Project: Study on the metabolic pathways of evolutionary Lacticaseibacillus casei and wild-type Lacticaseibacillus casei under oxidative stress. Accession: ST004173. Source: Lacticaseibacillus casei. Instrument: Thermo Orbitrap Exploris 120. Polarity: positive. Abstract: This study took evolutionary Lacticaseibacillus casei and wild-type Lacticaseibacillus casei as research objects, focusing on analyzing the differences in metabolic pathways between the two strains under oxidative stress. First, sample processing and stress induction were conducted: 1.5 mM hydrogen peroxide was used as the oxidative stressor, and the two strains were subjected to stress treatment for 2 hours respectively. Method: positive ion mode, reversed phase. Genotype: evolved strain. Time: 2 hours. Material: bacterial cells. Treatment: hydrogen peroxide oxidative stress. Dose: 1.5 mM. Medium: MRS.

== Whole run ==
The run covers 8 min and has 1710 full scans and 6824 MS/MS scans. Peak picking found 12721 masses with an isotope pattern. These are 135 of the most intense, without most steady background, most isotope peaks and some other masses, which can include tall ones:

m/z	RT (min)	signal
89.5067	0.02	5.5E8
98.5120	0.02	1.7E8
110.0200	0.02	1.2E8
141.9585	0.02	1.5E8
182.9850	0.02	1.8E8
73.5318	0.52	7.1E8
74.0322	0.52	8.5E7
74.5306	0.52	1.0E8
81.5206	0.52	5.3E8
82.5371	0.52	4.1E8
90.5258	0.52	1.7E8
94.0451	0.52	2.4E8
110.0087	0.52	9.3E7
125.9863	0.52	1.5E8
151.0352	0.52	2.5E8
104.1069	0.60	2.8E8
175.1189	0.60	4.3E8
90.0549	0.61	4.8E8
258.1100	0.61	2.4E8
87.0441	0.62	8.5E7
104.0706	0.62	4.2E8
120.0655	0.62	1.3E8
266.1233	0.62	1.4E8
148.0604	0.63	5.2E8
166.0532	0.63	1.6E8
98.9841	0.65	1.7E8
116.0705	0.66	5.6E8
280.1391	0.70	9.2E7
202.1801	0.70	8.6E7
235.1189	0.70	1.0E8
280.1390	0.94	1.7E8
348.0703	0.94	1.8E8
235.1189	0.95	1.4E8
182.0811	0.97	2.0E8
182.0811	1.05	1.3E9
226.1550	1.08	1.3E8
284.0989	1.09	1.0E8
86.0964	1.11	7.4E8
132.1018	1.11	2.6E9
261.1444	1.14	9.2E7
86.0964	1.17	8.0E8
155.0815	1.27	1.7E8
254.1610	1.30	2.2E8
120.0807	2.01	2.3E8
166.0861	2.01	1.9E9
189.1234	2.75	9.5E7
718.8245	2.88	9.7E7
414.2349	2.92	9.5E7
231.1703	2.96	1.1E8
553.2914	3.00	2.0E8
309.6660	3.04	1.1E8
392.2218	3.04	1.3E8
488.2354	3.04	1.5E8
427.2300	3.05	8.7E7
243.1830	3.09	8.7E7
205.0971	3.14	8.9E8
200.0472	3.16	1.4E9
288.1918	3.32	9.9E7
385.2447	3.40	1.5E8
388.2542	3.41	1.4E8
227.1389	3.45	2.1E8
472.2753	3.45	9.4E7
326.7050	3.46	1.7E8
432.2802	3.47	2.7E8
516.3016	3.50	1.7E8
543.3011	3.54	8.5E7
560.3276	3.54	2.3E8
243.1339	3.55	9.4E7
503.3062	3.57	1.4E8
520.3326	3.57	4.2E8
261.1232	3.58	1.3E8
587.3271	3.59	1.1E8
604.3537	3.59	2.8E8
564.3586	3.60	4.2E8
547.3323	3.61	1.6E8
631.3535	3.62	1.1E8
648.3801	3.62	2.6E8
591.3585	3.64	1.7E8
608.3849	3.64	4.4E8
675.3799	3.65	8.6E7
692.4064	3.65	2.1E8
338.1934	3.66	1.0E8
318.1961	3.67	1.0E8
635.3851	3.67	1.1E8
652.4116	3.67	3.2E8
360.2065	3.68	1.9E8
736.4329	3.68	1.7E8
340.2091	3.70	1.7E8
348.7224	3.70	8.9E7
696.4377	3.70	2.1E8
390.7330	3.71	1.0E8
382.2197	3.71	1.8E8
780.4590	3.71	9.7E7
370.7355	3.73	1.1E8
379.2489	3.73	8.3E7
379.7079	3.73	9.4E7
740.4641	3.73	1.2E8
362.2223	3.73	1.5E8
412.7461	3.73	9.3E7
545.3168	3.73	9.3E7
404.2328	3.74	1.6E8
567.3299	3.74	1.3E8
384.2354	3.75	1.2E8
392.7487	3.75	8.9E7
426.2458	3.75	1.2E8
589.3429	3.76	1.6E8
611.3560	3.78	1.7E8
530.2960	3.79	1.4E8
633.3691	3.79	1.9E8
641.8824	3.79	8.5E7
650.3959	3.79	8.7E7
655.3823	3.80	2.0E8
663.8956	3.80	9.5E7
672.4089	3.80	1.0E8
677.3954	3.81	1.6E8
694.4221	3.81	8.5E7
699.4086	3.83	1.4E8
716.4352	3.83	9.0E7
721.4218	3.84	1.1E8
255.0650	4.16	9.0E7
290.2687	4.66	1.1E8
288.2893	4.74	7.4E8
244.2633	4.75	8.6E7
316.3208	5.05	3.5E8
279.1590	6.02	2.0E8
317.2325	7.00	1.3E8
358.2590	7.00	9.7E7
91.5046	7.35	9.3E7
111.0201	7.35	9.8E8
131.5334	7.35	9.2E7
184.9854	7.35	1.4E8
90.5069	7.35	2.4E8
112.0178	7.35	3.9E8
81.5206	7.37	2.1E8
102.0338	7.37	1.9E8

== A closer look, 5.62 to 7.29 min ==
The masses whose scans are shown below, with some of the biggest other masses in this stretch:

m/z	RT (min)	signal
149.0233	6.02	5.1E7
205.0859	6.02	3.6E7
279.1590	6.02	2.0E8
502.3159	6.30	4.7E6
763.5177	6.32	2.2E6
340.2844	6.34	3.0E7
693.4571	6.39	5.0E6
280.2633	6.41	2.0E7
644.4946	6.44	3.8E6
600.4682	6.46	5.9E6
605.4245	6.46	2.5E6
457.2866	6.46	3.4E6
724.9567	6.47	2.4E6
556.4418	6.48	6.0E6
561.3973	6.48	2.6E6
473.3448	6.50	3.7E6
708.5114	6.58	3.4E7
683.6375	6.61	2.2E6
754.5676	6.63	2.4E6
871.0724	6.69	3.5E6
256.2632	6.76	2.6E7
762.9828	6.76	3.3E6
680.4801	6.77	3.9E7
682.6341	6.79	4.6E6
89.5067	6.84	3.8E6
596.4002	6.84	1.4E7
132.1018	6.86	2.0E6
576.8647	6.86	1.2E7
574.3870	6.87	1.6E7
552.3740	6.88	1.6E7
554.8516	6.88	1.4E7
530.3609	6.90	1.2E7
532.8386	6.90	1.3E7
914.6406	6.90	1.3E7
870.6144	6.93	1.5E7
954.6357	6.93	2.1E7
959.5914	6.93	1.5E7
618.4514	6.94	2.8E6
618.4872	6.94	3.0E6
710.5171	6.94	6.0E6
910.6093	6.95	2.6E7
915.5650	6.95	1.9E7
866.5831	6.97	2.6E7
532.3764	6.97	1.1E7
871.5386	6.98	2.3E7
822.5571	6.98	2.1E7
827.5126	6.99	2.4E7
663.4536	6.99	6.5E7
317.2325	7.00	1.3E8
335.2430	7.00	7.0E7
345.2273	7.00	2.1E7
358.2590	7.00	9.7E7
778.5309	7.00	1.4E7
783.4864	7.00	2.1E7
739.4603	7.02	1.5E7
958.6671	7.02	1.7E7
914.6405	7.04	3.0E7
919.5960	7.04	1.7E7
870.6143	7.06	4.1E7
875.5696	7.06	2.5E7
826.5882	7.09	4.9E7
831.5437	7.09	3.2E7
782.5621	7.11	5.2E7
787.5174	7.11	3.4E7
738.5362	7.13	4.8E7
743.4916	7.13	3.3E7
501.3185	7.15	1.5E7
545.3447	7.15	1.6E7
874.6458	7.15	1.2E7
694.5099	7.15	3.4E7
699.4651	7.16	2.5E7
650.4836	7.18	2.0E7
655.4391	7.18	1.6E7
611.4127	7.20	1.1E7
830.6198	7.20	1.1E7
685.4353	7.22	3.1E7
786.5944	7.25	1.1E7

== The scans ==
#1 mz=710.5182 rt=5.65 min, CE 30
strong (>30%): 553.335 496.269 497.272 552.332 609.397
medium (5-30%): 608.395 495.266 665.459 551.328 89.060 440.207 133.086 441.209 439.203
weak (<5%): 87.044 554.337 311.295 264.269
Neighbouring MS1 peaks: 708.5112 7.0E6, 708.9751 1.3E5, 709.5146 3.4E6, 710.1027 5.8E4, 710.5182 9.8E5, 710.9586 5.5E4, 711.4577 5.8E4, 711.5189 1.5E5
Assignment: Losses from the precursor: C2H7N to 665.459. Fragments with one fitting formula: 133.086 C6H13O3+, 89.060 C4H9O2+.

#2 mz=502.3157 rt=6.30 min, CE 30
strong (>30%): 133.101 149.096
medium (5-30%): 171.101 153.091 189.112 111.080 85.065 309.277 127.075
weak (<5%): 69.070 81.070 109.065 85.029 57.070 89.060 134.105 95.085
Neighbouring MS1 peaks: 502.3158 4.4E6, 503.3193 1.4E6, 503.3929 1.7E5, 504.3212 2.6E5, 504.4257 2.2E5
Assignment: Likely CCCc1ccc(C2OC(C(O)CO)C3OC(c4ccc(CCC)cc4)OC(CCC)C3O2)cc1 (C29H40O6, [M+NH4]+). Likely class: Benzene and substituted derivatives.
Possible structures for C29H40O6 [M+NH4]+ (probability): 0.80 CCCc1ccc(C2OC(C(O)CO)C3OC(c4ccc(CCC)cc4)OC(CCC)C3O2)cc1; 0.20 other
Fragment ions: m/z 189.112 C9H17O4+; m/z 171.101 C9H15O3+; m/z 153.091 C9H13O2+; m/z 149.096 C10H13O+; m/z 133.101 C10H13+; m/z 127.075 C7H11O2+; m/z 111.080 C7H11O+; m/z 85.065 C5H9O+; m/z 81.070 C6H9+; m/z 69.070 C5H9+

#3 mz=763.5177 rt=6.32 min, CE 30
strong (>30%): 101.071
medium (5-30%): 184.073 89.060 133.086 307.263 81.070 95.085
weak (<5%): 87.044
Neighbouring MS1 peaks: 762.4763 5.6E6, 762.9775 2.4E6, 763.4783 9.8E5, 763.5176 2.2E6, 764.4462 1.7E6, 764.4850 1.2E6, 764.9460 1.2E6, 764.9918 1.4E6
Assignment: Fragments with one fitting formula: 133.086 C6H13O3+, 101.071 C4H9N2O+, 95.085 C7H11+, 89.060 C4H9O2+, 81.070 C6H9+. The spectrum may be mixed.

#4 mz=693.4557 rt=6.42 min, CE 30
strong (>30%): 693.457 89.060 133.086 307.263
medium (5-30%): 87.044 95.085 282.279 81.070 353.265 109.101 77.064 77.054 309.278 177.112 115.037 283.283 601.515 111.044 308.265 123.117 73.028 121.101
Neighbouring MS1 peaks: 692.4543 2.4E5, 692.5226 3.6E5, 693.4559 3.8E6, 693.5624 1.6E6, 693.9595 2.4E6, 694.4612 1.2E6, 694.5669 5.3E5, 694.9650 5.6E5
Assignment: Fragments with one fitting formula: 133.086 C6H13O3+, 123.117 C9H15+, 121.101 C9H13+, 111.044 C6H7O2+, 109.101 C8H13+, 95.085 C7H11+, 89.060 C4H9O2+, 87.044 C4H7O2+, 81.070 C6H9+, 73.028 C3H5O2+. Often a marker: 133.086 (polyethylene glycol unit), 89.060 (polyethylene glycol unit); isomers are possible. The spectrum may be mixed.

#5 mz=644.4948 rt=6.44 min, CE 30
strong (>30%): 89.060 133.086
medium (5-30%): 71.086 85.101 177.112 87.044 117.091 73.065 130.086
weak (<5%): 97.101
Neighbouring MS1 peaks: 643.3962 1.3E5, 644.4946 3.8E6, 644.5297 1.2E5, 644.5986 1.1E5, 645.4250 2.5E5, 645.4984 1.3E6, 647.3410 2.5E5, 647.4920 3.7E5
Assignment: Tentatively CCCCCCCCCCCCOCCOCCOCCOCCOCCOCCOCCOCCOCCOCCO or a related isomer (C32H66O11, [M+NH4]+). Likely class: Organooxygen compounds.
Fragment ions: m/z 177.112 C8H17O4+; m/z 133.086 C6H13O3+; m/z 117.091 C6H13O2+; m/z 89.060 C4H9O2+; m/z 87.044 C4H7O2+; m/z 85.101 C6H13+; m/z 73.065 C4H9O+; m/z 71.086 C5H11+

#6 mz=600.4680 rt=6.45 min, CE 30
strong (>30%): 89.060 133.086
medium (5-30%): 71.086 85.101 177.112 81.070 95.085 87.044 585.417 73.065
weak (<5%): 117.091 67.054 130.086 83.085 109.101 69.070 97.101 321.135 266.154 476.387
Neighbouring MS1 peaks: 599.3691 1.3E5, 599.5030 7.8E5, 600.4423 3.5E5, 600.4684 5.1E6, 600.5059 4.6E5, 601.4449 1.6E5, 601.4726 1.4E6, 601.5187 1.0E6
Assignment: [M+NH4]+ of C30H62O10. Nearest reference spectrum Polidocanol, CCCCCCCCCCCCOCCOCCOCCOCCOCCOCCOCCOCCOCCO; the fit is partial, so an isomer is as likely. Branching and double-bond position are not determined by this spectrum.
Fragment ions: m/z 177.112 C8H17O4+; m/z 133.086 C6H13O3+; m/z 117.091 C6H13O2+; m/z 97.101 C7H13+; m/z 89.060 C4H9O2+; m/z 87.044 C4H7O2+; m/z 85.101 C6H13+; m/z 83.085 C6H11+; m/z 73.065 C4H9O+; m/z 71.086 C5H11+; m/z 69.070 C5H9+

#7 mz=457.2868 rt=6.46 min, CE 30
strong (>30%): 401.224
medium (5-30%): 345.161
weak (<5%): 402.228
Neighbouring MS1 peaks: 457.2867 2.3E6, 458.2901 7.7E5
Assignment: C28H42O3P+; most likely C28H41O3P as [M+H]+. No structure assigned.
Possible structures for C28H41O3P [M+H]+ (probability): 0.27 CC(C)(C)c1cc(C(C)(C)C)c2op(O)oc3c(C(C)(C)C)cc(C(C)(C)C)cc3c2c1; 0.73 other
Fragment ions: m/z 401.224 C24H34O3P+ loss of C4H8; m/z 345.161 C20H26O3P+ loss of C8H16

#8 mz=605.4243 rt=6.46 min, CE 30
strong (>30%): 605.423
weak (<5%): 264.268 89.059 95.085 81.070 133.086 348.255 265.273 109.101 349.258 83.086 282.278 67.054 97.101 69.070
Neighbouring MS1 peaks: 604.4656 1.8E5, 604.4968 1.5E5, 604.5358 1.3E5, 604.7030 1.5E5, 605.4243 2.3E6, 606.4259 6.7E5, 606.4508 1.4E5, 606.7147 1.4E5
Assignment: Comes out with scan 6, and together they fit one molecule, C30H62O10, as [M+NH4]+ there and [M+Na]+ here. That would make the ion C30H62NaO10+.
Fragment ions: m/z 605.423 precursor; m/z 349.258 C18H37O6+; m/z 133.086 C6H13O3+; m/z 109.101 C8H13+; m/z 97.101 C7H13+; m/z 95.085 C7H11+; m/z 89.059 C4H9O2+; m/z 83.086 C6H11+; m/z 81.070 C6H9+; m/z 69.070 C5H9+; m/z 67.054 C5H7+

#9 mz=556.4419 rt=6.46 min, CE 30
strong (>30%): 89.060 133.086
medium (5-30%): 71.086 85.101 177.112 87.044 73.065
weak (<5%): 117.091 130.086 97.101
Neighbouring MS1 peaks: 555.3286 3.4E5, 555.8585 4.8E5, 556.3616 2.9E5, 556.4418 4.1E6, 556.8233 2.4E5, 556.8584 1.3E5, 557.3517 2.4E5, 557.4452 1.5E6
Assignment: Tentatively Octaethylene glycol monododecyl ether, CCCCCCCCCCCCOCCOCCOCCOCCOCCOCCOCCOCCO or a related isomer (C28H58O9, [M+NH4]+). Likely class: Organooxygen compounds.
Fragment ions: m/z 177.112 C8H17O4+; m/z 133.086 C6H13O3+; m/z 117.091 C6H13O2+; m/z 89.060 C4H9O2+; m/z 87.044 C4H7O2+; m/z 85.101 C6H13+; m/z 73.065 C4H9O+; m/z 71.086 C5H11+

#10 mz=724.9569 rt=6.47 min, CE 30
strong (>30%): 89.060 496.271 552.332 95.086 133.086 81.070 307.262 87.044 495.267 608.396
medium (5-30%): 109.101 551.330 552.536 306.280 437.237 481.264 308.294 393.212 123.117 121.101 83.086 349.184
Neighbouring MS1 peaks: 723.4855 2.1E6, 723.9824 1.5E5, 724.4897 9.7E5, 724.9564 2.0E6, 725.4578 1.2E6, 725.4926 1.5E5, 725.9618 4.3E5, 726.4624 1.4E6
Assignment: Fragments with one fitting formula: 133.086 C6H13O3+, 123.117 C9H15+, 121.101 C9H13+, 109.101 C8H13+, 95.086 C7H11+, 89.060 C4H9O2+, 87.044 C4H7O2+, 83.086 C6H11+, 81.070 C6H9+. Often a marker: 133.086 (polyethylene glycol unit), 89.060 (polyethylene glycol unit); isomers are possible. The spectrum may be mixed.

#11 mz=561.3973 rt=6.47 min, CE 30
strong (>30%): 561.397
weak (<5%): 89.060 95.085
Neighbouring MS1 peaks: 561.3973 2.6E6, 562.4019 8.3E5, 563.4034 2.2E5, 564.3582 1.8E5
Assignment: Appears at about the same time as scan 9, and the two masses fit one molecule, C28H58O9, as [M+NH4]+ there and [M+Na]+ here. Tentatively Octaethylene glycol monododecyl ether, CCCCCCCCCCCCOCCOCCOCCOCCOCCOCCOCCOCCO or a related isomer (C28H58O9, [M+Na]+). Another ion of the same compound would help confirm this.
Fragment ions: m/z 561.397 precursor; m/z 95.085 C7H11+; m/z 89.060 C4H9O2+

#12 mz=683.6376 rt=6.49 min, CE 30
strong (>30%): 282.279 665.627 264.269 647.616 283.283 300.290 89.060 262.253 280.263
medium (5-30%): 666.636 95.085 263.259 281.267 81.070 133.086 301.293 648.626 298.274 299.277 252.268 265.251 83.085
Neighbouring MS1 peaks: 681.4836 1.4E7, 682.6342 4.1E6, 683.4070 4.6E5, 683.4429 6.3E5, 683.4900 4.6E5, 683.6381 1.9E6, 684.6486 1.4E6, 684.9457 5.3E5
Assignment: Probably Cer 42:1;O4, C42H83NO5, as [M+H]+. The selected precursor is its M+1 isotope peak. The spectrum may be mixed.

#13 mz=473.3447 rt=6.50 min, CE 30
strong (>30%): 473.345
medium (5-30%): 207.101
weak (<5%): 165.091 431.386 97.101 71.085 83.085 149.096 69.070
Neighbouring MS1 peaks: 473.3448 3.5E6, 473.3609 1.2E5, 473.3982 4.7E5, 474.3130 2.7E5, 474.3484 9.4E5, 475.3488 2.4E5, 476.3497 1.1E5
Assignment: Ion formula C24H50NaO7+; adduct and structure open. Another ion of the same compound would help confirm this.

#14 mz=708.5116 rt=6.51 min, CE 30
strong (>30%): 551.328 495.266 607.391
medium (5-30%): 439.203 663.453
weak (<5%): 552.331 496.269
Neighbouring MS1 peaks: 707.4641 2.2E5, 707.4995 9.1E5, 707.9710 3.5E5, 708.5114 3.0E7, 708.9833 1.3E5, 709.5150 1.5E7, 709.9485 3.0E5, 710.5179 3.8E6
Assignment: Ranked ion formulas (unconfirmed): C44H71NO4P+, score 0.31.

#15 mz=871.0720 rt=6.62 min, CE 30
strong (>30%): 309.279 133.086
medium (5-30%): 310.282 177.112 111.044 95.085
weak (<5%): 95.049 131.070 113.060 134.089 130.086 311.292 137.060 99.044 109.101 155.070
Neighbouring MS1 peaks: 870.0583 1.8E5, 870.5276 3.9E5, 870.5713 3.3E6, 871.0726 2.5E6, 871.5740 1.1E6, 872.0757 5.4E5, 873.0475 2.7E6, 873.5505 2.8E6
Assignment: Fragments with one fitting formula: 133.086 C6H13O3+, 111.044 C6H7O2+, 95.085 C7H11+. Often a marker: 133.086 (polyethylene glycol unit); isomers are possible. The spectrum may be mixed.

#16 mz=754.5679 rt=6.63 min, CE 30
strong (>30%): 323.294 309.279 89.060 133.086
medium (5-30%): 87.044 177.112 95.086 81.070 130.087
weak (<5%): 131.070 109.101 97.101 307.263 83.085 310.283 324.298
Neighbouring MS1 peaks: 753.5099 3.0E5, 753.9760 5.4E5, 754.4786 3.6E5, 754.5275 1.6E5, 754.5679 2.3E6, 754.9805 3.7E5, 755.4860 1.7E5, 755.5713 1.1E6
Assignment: Ranked ion formulas (unconfirmed): C39H80NO12+, score 0.65. If C39H80NO12+: assigned product ions: 323.294 C21H39O2+, 309.279 C20H37O2+, 177.112 C8H17O4+, 133.086 C6H13O3+, 131.070 C6H11O3+, 109.101 C8H13+, 95.086 C7H11+, 89.060 C4H9O2+, 87.044 C4H7O2+, 81.070 C6H9+.

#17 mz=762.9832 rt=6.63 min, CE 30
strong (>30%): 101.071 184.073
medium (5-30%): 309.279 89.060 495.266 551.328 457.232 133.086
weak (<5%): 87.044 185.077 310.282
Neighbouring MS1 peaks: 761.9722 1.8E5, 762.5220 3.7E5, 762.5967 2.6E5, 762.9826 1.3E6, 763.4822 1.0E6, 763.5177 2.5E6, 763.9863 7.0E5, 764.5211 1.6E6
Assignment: Fragments with one fitting formula: 133.086 C6H13O3+, 101.071 C4H9N2O+, 89.060 C4H9O2+. The spectrum may be mixed.

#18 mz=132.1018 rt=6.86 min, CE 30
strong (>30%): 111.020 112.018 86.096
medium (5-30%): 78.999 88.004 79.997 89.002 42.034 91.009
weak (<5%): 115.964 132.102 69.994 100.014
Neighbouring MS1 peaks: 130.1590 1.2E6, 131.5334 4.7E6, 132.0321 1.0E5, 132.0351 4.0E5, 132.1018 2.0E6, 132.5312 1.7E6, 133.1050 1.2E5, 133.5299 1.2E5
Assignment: Ion formula C6H14NO2+; adduct and structure open. May be an in-source fragment. Much of the strong signal is not assigned to this ion. The spectrum may be mixed.

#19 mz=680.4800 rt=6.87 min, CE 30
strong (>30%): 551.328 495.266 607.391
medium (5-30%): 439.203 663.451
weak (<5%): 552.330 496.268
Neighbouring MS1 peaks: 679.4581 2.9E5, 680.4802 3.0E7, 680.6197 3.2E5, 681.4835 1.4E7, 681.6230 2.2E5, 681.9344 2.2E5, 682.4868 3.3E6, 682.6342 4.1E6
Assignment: [M+NH4]+ of C42H63O4P; best candidate, uncertain: Tris(2,4-di-tert-butylphenyl)phosphate, CC(C)(C)c1ccc(OP(=O)(Oc2ccc(C(C)(C)C)cc2C(C)(C)C)Oc2ccc(C(C)(C)C)cc2C(C)(C)C)c(C(C)(C)C)c1. Likely class: Organic phosphoric acids and derivatives.
Possible structures for C42H63O4P [M+NH4]+ (probability): 0.63 Tris(2,4-di-tert-butylphenyl)phosphate, CC(C)(C)c1ccc(OP(=O)(Oc2ccc(C(C)(C)C)cc2C(C)(C)C)Oc2ccc(C(C)(C)C)cc2C(C)(C)C)c(C(C)(C)C)c1; 0.37 other
Fragment ions: m/z 607.391 C38H56O4P+ loss of C4H11N; m/z 551.328 C34H48O4P+ loss of C8H19N; m/z 495.266 C30H40O4P+ loss of C12H27N; m/z 439.203 C26H32O4P+

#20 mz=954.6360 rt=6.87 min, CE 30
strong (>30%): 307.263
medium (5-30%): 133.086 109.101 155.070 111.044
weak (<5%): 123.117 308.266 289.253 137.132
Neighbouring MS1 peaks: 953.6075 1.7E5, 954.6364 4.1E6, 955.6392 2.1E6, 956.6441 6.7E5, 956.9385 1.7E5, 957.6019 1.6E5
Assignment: Fragments with one fitting formula: 155.070 C8H11O3+, 133.086 C6H13O3+, 111.044 C6H7O2+, 109.101 C8H13+. Often a marker: 133.086 (polyethylene glycol unit); isomers are possible.

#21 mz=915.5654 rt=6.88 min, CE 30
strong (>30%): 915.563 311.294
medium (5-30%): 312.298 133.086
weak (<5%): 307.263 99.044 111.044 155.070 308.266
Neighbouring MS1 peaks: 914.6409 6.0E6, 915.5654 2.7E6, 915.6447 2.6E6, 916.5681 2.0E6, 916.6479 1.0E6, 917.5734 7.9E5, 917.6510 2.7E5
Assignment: Fragments with one fitting formula: 133.086 C6H13O3+, 99.044 C5H7O2+.

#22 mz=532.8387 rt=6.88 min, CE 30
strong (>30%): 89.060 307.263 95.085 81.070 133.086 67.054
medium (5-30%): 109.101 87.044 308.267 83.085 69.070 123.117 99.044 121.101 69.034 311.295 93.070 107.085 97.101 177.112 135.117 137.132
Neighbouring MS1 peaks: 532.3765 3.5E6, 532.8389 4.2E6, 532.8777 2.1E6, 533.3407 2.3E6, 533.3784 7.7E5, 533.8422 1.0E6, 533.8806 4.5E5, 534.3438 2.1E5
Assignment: Fragments with one fitting formula: 137.132 C10H17+, 135.117 C10H15+, 133.086 C6H13O3+, 123.117 C9H15+, 121.101 C9H13+, 109.101 C8H13+, 107.085 C8H11+, 99.044 C5H7O2+, 97.101 C7H13+, 95.085 C7H11+, 93.070 C7H9+, 89.060 C4H9O2+, 87.044 C4H7O2+, 83.085 C6H11+, 81.070 C6H9+, 69.070 C5H9+, 69.034 C4H5O+, 67.054 C5H7+. Often a marker: 133.086 (polyethylene glycol unit), 89.060 (polyethylene glycol unit); isomers are possible. The spectrum may be mixed.

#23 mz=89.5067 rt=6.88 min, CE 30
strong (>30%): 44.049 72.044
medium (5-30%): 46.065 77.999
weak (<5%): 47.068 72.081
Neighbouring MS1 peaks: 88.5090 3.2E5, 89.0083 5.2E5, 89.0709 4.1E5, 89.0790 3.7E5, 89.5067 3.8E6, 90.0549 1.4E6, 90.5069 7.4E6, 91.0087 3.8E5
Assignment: Not annotated.

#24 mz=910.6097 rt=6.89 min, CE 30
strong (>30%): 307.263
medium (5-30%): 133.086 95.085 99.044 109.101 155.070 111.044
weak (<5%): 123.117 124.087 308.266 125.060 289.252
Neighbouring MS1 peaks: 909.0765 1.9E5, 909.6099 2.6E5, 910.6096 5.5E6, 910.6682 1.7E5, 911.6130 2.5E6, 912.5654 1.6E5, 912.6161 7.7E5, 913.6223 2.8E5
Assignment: Fragments with one fitting formula: 155.070 C8H11O3+, 133.086 C6H13O3+, 111.044 C6H7O2+, 109.101 C8H13+, 99.044 C5H7O2+, 95.085 C7H11+. Often a marker: 133.086 (polyethylene glycol unit); isomers are possible.

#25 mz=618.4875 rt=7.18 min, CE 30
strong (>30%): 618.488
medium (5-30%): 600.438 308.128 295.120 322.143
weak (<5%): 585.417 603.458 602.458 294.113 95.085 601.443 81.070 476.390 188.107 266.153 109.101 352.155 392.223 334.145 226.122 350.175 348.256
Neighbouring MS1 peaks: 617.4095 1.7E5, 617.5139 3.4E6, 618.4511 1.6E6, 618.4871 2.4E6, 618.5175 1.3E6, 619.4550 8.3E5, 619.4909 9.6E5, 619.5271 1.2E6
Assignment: Fragments with one fitting formula: 109.101 C8H13+, 95.085 C7H11+, 81.070 C6H9+. The spectrum may be mixed.

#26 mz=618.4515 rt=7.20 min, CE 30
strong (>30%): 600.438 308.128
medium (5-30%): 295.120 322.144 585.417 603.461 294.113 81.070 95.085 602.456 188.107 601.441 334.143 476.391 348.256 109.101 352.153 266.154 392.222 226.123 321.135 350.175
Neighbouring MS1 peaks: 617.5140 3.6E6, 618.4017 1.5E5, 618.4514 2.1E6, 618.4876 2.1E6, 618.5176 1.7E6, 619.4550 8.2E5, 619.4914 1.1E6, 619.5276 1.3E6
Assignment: Fragments with one fitting formula: 109.101 C8H13+, 95.085 C7H11+, 81.070 C6H9+. The spectrum may be mixed.

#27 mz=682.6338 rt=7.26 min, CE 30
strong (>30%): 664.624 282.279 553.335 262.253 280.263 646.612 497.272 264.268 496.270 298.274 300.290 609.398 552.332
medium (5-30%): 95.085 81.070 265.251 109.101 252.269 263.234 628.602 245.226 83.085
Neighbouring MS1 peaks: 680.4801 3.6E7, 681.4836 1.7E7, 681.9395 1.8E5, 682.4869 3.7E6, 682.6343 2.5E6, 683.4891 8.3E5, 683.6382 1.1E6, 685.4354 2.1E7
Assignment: C42H84NO5+; most likely C42H83NO5 as [M+H]+. No structure assigned. Likely class: Sphingolipids.
Fragment ions: m/z 664.624 C42H82NO4+ loss of H2O; m/z 646.612 C42H80NO3+ loss of 2 H2O; m/z 628.602 C42H78NO2+ loss of 3 H2O; m/z 300.290 C18H38NO2+; m/z 298.274 C18H36NO2+; m/z 282.279 C18H36NO+; m/z 280.263 C18H34NO+; m/z 264.268 C18H34N+; m/z 262.253 C18H32N+; m/z 252.269 C17H34N+; m/z 245.226 C18H29+; m/z 109.101 C8H13+; m/z 95.085 C7H11+; m/z 83.085 C6H11+; m/z 81.070 C6H9+

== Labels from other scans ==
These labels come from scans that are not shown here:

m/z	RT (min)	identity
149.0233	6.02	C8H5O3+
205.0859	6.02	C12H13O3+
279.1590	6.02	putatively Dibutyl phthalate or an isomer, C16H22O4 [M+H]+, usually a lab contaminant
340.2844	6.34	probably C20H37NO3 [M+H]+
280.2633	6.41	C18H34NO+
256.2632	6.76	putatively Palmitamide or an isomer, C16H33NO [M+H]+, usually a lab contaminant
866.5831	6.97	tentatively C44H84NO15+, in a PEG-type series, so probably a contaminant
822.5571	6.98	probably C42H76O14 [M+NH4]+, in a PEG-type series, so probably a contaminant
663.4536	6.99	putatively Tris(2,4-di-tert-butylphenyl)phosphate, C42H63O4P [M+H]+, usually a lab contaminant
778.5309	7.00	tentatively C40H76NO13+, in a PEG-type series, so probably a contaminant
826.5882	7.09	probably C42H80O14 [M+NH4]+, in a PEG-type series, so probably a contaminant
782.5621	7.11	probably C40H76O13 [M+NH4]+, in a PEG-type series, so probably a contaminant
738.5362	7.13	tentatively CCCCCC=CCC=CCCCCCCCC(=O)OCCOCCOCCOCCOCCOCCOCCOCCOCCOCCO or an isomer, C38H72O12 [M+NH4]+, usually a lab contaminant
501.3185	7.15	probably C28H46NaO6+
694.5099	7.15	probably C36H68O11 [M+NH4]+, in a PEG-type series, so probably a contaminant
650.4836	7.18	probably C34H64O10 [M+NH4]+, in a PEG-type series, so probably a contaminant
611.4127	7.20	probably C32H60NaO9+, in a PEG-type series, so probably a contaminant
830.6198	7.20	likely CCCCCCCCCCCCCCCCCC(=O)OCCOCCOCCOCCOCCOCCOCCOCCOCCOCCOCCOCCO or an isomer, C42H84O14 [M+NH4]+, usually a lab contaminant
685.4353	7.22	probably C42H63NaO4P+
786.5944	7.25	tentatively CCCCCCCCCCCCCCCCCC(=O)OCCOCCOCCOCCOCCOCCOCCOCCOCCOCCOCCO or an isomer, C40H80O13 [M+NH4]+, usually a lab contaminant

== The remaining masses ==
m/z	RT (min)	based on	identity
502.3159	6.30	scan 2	likely CCCc1ccc(C2OC(C(O)CO)C3OC(c4ccc(CCC)cc4)OC(CCC)C3O2)cc1, C29H40O6 [M+NH4]+
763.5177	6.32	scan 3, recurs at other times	unknown (perhaps background, or a peak's tail)
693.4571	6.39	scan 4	unknown
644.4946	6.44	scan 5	tentatively CCCCCCCCCCCCOCCOCCOCCOCCOCCOCCOCCOCCOCCOCCO or an isomer, C32H66O11 [M+NH4]+, usually a lab contaminant
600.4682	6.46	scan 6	tentatively Polidocanol or an isomer, C30H62O10 [M+NH4]+, usually a lab contaminant
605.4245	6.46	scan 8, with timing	probably [M+Na]+ of the molecule that gives 600.4682 (tentatively Polidocanol or an isomer), usually a lab contaminant
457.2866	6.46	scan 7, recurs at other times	probably C28H41O3P [M+H]+ (perhaps background, or a peak's tail)
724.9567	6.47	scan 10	unknown
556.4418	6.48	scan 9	tentatively Octaethylene glycol monododecyl ether or an isomer, C28H58O9 [M+NH4]+, usually a lab contaminant
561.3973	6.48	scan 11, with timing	probably [M+Na]+ of the molecule that gives 556.4418 (tentatively Octaethylene glycol monododecyl ether or an isomer), usually a lab contaminant
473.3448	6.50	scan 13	probably C24H50NaO7+
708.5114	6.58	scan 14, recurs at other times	unknown (perhaps background, or a peak's tail)
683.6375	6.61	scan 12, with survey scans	probably an isotope peak of 682.6341
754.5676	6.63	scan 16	unknown
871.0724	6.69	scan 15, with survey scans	probably an isotope peak of 870.5701
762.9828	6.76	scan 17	unknown
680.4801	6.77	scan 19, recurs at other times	tentatively Tris(2,4-di-tert-butylphenyl)phosphate, C42H63O4P [M+NH4]+, usually a lab contaminant (perhaps background, or a peak's tail)
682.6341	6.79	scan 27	probably C42H83NO5 [M+H]+
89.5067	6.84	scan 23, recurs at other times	unknown (perhaps background, or a peak's tail)
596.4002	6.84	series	probably an ethoxylated polymer, in a series with steps of C2H4O
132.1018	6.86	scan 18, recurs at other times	probably C6H14NO2+ (the spectrum may be mixed) (perhaps background, or a peak's tail)
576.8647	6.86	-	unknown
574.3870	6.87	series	probably an ethoxylated polymer, in a series with steps of C2H4O
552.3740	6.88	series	probably an ethoxylated polymer, in a series with steps of C2H4O
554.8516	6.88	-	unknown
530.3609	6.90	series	probably an ethoxylated polymer, in a series with steps of C2H4O
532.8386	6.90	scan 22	unknown
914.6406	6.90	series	probably an ethoxylated polymer, in a series with steps of C2H4O
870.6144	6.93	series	probably an ethoxylated polymer, in a series with steps of C2H4O
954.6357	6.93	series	probably an ethoxylated polymer, in a series with steps of C2H4O
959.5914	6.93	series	probably an ethoxylated polymer, in a series with steps of C2H4O
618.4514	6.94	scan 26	unknown
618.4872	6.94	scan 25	unknown
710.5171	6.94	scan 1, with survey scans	probably an isotope peak of 709.5149
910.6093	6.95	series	probably an ethoxylated polymer, in a series with steps of C2H4O
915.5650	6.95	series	probably an ethoxylated polymer, in a series with steps of C2H4O
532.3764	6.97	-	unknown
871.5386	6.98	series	probably an ethoxylated polymer, in a series with steps of C2H4O
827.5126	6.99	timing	probably [M+Na]+ of the molecule that gives 822.5571 (C42H76O14), in a PEG-type series, so probably a contaminant
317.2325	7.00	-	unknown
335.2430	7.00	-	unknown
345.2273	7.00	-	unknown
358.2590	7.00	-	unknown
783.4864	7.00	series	probably an ethoxylated polymer, in a series with steps of C2H4O
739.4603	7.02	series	probably an ethoxylated polymer, in a series with steps of C2H4O
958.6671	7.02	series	probably an ethoxylated polymer, in a series with steps of C2H4O
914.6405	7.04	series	probably an ethoxylated polymer, in a series with steps of C2H4O
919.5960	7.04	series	probably an ethoxylated polymer, in a series with steps of C2H4O
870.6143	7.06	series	probably an ethoxylated polymer, in a series with steps of C2H4O
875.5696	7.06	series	probably an ethoxylated polymer, in a series with steps of C2H4O
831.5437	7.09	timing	probably [M+Na]+ of the molecule that gives 826.5882 (C42H80O14), in a PEG-type series, so probably a contaminant
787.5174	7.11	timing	probably [M+Na]+ of the molecule that gives 782.5621 (C40H76O13), in a PEG-type series, so probably a contaminant
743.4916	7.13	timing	probably [M+Na]+ of the molecule that gives 738.5362 (C38H72O12), usually a lab contaminant
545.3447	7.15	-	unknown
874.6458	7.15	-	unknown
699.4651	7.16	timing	probably [M+Na]+ of the molecule that gives 694.5099 (C36H68O11), in a PEG-type series, so probably a contaminant
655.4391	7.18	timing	probably [M+Na]+ of the molecule that gives 650.4836 (C34H64O10), in a PEG-type series, so probably a contaminant

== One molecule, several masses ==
- At 6.46 min, 2 masses probably come from one molecule, tentatively Polidocanol or an isomer (C30H62O10), usually a lab contaminant: 600.4682 [M+NH4]+ and 605.4245 [M+Na]+.
- At 6.48 min, 2 masses probably come from one molecule, tentatively Octaethylene glycol monododecyl ether or an isomer (C28H58O9), usually a lab contaminant: 556.4418 [M+NH4]+ and 561.3973 [M+Na]+.
- At 6.98 min, 2 masses probably come from one molecule, C42H76O14, in a PEG-type series, so probably a contaminant: 822.5571 [M+NH4]+ and 827.5126 [M+Na]+.
- At 7.09 min, 2 masses probably come from one molecule, C42H80O14, in a PEG-type series, so probably a contaminant: 826.5882 [M+NH4]+ and 831.5437 [M+Na]+.
- At 7.11 min, 2 masses probably come from one molecule, C40H76O13, in a PEG-type series, so probably a contaminant: 782.5621 [M+NH4]+ and 787.5174 [M+Na]+.
- At 7.13 min, 2 masses probably come from one molecule, tentatively CCCCCC=CCC=CCCCCCCCC(=O)OCCOCCOCCOCCOCCOCCOCCOCCOCCOCCO or an isomer (C38H72O12), usually a lab contaminant: 738.5362 [M+NH4]+ and 743.4916 [M+Na]+.
- At 7.15 min, 2 masses probably come from one molecule, C36H68O11, in a PEG-type series, so probably a contaminant: 694.5099 [M+NH4]+ and 699.4651 [M+Na]+.
- At 7.18 min, 2 masses probably come from one molecule, C34H64O10, in a PEG-type series, so probably a contaminant: 650.4836 [M+NH4]+ and 655.4391 [M+Na]+.